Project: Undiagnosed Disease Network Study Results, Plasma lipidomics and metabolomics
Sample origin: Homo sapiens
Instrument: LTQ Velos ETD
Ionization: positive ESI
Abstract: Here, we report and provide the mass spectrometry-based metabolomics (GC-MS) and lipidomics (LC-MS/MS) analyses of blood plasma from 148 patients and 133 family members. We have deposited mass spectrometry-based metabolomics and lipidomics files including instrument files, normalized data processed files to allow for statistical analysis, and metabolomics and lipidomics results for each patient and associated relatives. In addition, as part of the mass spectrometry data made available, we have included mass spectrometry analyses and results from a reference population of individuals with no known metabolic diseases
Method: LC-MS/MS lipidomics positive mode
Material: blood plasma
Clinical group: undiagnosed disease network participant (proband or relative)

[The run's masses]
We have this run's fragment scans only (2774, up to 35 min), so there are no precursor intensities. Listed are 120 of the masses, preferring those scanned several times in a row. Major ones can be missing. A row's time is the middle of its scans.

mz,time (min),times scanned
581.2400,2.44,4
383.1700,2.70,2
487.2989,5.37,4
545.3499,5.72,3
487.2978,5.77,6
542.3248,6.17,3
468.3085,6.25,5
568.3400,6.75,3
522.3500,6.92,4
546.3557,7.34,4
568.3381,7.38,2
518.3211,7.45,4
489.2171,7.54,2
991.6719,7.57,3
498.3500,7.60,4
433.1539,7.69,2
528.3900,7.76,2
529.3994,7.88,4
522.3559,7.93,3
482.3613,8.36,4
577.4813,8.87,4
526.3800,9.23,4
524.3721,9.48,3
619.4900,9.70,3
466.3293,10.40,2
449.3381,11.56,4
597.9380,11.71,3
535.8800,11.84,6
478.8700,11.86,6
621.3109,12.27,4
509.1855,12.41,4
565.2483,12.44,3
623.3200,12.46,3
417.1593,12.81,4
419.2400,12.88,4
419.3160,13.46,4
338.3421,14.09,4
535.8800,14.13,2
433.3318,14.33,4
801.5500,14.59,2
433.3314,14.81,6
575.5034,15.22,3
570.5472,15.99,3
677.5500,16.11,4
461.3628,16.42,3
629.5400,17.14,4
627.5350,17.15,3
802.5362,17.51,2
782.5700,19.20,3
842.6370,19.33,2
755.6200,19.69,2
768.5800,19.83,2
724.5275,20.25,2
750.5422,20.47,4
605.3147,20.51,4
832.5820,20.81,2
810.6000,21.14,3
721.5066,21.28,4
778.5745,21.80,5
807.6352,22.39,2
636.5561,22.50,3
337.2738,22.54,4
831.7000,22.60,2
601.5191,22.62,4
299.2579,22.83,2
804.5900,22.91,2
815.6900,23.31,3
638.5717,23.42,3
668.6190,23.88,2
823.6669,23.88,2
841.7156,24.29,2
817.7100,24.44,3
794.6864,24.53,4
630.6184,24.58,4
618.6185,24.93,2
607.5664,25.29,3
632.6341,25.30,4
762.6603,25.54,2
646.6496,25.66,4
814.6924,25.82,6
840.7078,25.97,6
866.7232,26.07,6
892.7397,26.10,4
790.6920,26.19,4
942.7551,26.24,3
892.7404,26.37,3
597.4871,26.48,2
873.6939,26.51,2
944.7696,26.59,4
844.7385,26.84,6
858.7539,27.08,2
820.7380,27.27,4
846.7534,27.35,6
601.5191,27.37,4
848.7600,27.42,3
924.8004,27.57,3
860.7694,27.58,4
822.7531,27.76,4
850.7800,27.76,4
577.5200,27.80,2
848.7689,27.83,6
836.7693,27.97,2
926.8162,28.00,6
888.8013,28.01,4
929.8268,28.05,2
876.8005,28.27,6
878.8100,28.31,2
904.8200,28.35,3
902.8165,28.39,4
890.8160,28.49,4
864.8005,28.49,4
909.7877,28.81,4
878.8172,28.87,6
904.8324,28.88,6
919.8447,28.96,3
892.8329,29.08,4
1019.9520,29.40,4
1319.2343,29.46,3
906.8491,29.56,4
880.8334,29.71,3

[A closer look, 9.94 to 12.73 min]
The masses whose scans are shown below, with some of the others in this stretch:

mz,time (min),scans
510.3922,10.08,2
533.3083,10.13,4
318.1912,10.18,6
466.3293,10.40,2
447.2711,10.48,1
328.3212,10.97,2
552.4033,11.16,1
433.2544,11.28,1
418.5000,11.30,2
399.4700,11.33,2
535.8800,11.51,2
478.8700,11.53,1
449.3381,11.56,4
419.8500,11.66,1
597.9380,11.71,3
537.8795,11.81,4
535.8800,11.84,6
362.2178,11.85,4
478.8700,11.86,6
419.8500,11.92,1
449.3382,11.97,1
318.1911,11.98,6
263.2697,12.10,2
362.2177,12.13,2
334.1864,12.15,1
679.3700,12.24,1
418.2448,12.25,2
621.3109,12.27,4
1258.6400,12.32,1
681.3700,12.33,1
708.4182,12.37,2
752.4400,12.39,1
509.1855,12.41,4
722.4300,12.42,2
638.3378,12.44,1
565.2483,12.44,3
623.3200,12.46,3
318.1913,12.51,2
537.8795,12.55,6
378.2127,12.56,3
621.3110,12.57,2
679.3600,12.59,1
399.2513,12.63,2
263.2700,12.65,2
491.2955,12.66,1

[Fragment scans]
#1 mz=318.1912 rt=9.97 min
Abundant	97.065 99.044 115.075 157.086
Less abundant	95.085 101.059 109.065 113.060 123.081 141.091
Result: Ion C15H28NO6+, likely [M+NH4]+ of C15H24O6; structure open.
Structure candidates for C15H24O6 [M+NH4]+, most likely first:
  CC=COC1C(C2COC(C)(C)O2)OC2OC(C)(C)OC21 0.11
  not listed 0.89
Peaks:
  m/z 95.085 C7H11+
  m/z 97.065 C6H9O+
  m/z 99.044 C5H7O2+
  m/z 101.059 C5H9O2+
  m/z 109.065 C7H9O+
  m/z 113.060 C6H9O2+
  m/z 115.075 C6H11O2+
  m/z 123.081 C8H11O+
  m/z 141.091 C8H13O2+
  m/z 157.086 C8H13O3+

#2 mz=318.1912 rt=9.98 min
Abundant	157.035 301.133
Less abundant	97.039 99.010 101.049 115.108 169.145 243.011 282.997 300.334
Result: The ion is C15H28NO6+. This scan alone may not settle the call. Some main peaks are unassigned, so the spectrum may be mixed.

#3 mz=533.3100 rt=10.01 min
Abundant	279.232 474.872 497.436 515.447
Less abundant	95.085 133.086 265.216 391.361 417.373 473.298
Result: Best ion formula, uncertain: C28H46NaO8+. This scan alone may not settle the call.

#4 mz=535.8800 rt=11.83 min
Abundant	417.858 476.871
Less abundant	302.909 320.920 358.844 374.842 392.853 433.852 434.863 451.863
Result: Reads as inorganic or metal-containing ion.

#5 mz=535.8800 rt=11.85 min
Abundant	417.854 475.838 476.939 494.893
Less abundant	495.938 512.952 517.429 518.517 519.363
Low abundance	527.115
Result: Reads as inorganic or metal-containing ion.

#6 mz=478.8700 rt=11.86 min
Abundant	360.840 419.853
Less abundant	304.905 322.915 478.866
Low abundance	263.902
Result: Reads as inorganic or metal-containing ion.

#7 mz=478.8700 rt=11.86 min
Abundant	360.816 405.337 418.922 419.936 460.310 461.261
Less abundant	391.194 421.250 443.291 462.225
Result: Reads as inorganic or metal-containing ion. This scan alone may not settle the call.

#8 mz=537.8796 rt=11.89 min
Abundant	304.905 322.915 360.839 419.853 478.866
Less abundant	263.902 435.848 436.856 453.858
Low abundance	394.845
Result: Reads as inorganic or metal-containing ion.

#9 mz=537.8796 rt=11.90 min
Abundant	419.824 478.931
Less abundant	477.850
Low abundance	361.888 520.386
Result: Reads as inorganic or metal-containing ion.

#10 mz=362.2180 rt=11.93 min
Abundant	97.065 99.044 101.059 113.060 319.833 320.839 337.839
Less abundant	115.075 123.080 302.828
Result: Ion C17H32NO7+, likely [M+NH4]+ of C17H28O7; structure open. This scan alone may not settle the call.
Peaks:
  m/z 97.065 C6H9O+
  m/z 99.044 C5H7O2+
  m/z 101.059 C5H9O2+
  m/z 113.060 C6H9O2+
  m/z 115.075 C6H11O2+
  m/z 123.080 C8H11O+

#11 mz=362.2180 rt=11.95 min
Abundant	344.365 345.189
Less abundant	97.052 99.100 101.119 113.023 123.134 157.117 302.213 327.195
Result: The ion is C17H32NO7+. This scan alone may not settle the call.

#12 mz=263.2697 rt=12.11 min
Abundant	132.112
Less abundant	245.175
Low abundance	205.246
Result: Best ion formula, uncertain: C14H35N2O2+. This scan alone may not settle the call. Some main peaks are unassigned, so the spectrum may be mixed.

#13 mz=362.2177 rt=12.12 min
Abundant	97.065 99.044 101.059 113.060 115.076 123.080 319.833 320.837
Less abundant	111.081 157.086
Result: Ion C17H32NO7+, likely [M+NH4]+ of C17H28O7; structure open.
Peaks:
  m/z 97.065 C6H9O+
  m/z 99.044 C5H7O2+
  m/z 101.059 C5H9O2+
  m/z 111.081 C7H11O+
  m/z 113.060 C6H9O2+
  m/z 115.076 C6H11O2+
  m/z 123.080 C8H11O+
  m/z 157.086 C8H13O3+

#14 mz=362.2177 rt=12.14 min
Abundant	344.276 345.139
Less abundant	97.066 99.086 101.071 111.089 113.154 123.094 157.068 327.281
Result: The ion is C17H32NO7+. This scan alone may not settle the call.

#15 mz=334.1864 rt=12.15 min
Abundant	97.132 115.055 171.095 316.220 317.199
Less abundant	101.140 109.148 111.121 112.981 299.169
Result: The ion is C15H28NO7+. This scan alone may not settle the call.

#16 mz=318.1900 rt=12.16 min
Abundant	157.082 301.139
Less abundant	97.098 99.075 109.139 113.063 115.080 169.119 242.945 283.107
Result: The ion is C15H28NO6+. This scan alone may not settle the call. Some main peaks are unassigned, so the spectrum may be mixed.

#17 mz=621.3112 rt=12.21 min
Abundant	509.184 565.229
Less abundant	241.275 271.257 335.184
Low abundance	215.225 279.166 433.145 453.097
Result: The ion is C33H51O7P2+. This scan alone may not settle the call.

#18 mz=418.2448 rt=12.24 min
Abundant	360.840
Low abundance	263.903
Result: Best ion formula, uncertain: C20H36NO8+. This scan alone may not settle the call. Some main peaks are unassigned, so the spectrum may be mixed.

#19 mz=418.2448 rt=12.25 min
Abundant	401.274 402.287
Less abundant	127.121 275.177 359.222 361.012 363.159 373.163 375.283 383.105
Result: Best ion formula, uncertain: C20H36NO8+. This scan alone may not settle the call. Some main peaks are unassigned, so the spectrum may be mixed.

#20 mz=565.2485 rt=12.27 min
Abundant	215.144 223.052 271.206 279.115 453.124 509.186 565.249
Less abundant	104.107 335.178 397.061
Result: Best ion formula, uncertain: C29H43O7P2+.
Peaks:
  m/z 215.144 C15H19O+
  m/z 223.052 C11H12O3P+
  m/z 271.206 C19H27O+
  m/z 279.115 C15H20O3P+
  m/z 397.061 C17H19O7P2+
  m/z 453.124 C21H27O7P2+
  m/z 509.186 C25H35O7P2+ (loss of C4H8)
  m/z 565.249 precursor

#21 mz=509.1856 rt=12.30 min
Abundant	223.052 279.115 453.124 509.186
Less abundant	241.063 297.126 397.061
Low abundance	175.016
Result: Reads as metal adduct ion.

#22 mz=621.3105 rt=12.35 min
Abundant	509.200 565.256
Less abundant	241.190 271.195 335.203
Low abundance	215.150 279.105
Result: The ion is C33H51O7P2+. This scan alone may not settle the call. Some main peaks are unassigned, so the spectrum may be mixed.

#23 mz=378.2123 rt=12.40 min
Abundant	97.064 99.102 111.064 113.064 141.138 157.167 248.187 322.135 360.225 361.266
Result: Best ion formula, uncertain: C17H32NO8+. This scan alone may not settle the call.

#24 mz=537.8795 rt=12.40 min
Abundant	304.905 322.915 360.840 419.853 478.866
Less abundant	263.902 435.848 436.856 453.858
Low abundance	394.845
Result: Reads as inorganic or metal-containing ion.

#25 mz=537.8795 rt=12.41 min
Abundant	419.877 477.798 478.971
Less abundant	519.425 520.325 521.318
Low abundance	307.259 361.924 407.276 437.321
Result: Reads as inorganic or metal-containing ion. This scan alone may not settle the call.

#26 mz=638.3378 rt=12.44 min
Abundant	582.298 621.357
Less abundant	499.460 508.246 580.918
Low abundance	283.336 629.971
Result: Best ion formula, uncertain: C33H54NO7P2+. This ion alone may not settle the call. Some main peaks are unassigned, so the spectrum may be mixed.

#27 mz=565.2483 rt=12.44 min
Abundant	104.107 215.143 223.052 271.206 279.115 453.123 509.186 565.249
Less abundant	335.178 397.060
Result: Best ion formula, uncertain: C29H43O7P2+.
Peaks:
  m/z 215.143 C15H19O+
  m/z 223.052 C11H12O3P+
  m/z 271.206 C19H27O+
  m/z 279.115 C15H20O3P+
  m/z 335.178 C19H28O3P+
  m/z 397.060 C17H19O7P2+
  m/z 453.123 C21H27O7P2+
  m/z 509.186 C25H35O7P2+ (loss of C4H8)
  m/z 565.249 precursor

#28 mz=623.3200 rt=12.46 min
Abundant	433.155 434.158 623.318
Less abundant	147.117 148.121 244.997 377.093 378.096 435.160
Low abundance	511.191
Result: Best ion formula, uncertain: C33H51O7P2+. What was isolated is the M+2 isotope of that ion.

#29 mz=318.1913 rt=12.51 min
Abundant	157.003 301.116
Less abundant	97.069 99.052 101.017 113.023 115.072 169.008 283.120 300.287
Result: The ion is C15H28NO6+. This scan alone may not settle the call. Some main peaks are unassigned, so the spectrum may be mixed.

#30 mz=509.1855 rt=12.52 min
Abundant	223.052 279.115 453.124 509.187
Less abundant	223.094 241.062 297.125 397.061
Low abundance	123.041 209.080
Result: Reads as metal adduct ion.

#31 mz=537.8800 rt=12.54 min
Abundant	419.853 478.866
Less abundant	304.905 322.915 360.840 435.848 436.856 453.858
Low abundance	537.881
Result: Reads as inorganic or metal-containing ion.

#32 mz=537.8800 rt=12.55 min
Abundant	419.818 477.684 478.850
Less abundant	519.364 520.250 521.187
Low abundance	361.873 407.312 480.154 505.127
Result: Reads as inorganic or metal-containing ion. This scan alone may not settle the call.

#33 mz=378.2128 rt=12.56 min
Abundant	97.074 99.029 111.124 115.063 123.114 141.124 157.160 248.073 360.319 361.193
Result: Best ion formula, uncertain: C17H32NO8+. This scan alone may not settle the call.

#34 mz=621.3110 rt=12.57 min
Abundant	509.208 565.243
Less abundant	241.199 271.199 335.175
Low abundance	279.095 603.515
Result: The ion is C33H51O7P2+. This scan alone may not settle the call.

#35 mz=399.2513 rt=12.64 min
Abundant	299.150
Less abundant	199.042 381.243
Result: The ion is C18H40O7P+. This scan alone may not settle the call. Some main peaks are unassigned, so the spectrum may be mixed.

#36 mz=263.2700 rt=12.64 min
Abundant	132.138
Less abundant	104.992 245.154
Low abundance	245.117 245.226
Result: Best ion formula, uncertain: C14H35N2O2+.
Peaks:
  m/z 132.138 C7H18NO+

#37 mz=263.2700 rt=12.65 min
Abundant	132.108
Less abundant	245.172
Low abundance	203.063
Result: Best ion formula, uncertain: C14H35N2O2+. This scan alone may not settle the call. Some main peaks are unassigned, so the spectrum may be mixed.

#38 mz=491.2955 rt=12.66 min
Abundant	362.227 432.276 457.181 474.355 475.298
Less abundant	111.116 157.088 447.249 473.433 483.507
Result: Small ions: 111.116 C8H15+. No confident formula. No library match.

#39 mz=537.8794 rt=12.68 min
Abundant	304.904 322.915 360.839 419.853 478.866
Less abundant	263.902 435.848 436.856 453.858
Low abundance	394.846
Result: Reads as inorganic or metal-containing ion.

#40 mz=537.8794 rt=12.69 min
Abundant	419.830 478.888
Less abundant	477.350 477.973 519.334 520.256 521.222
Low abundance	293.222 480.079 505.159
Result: Reads as inorganic or metal-containing ion. This scan alone may not settle the call.

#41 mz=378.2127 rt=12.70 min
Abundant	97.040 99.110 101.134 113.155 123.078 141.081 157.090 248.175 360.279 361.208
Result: Best ion formula, uncertain: C17H32NO8+. This scan alone may not settle the call.

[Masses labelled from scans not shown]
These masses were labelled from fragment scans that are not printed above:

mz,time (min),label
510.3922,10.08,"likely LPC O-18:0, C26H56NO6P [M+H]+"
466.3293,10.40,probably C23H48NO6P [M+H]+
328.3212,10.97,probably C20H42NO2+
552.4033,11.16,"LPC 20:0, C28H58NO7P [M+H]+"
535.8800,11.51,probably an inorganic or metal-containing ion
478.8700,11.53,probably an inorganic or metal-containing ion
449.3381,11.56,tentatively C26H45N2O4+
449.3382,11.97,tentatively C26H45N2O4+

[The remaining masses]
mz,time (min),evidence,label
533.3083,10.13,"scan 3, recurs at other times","tentatively C28H46NaO8+ (perhaps background, or a peak's tail)"
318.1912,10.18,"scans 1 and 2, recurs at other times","probably C15H24O6 [M+NH4]+ (perhaps background, or a peak's tail)"
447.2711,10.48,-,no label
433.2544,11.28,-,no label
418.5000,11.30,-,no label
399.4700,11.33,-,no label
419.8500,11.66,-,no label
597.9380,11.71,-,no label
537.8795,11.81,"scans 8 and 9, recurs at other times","probably an inorganic or metal-containing ion (perhaps background, or a peak's tail)"
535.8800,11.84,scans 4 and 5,probably an inorganic or metal-containing ion
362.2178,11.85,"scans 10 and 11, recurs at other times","probably C17H28O7 [M+NH4]+ (perhaps background, or a peak's tail)"
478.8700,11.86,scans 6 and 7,probably an inorganic or metal-containing ion
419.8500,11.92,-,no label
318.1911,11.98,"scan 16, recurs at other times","probably C15H28NO6+ (the spectrum may be mixed) (perhaps background, or a peak's tail)"
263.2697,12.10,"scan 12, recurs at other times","tentatively C14H35N2O2+ (the spectrum may be mixed) (perhaps background, or a peak's tail)"
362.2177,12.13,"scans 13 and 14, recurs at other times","probably C17H28O7 [M+NH4]+ (perhaps background, or a peak's tail)"
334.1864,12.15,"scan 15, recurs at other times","probably C15H28NO7+ (perhaps background, or a peak's tail)"
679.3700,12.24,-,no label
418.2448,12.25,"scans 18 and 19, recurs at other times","tentatively C20H36NO8+ (the spectrum may be mixed) (perhaps background, or a peak's tail)"
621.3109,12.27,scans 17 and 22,probably C33H51O7P2+
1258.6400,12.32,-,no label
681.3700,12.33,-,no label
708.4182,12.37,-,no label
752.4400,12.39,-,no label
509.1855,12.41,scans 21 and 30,probably a metal adduct ion
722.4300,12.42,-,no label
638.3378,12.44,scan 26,tentatively C33H54NO7P2+ (the spectrum may be mixed)
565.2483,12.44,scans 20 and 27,tentatively C29H43O7P2+
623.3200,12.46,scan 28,perhaps an isotope peak of C33H51O7P2+
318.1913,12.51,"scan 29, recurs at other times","probably C15H28NO6+ (the spectrum may be mixed) (perhaps background, or a peak's tail)"
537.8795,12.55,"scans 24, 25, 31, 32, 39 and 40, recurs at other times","probably an inorganic or metal-containing ion (perhaps background, or a peak's tail)"
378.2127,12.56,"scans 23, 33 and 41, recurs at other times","tentatively C17H32NO8+ (perhaps background, or a peak's tail)"
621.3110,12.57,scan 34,probably C33H51O7P2+
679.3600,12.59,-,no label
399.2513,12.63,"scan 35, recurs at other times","probably C18H40O7P+ (the spectrum may be mixed) (perhaps background, or a peak's tail)"
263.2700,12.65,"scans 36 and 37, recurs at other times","tentatively C14H35N2O2+ (perhaps background, or a peak's tail)"
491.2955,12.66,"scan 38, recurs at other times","no label (perhaps background, or a peak's tail)"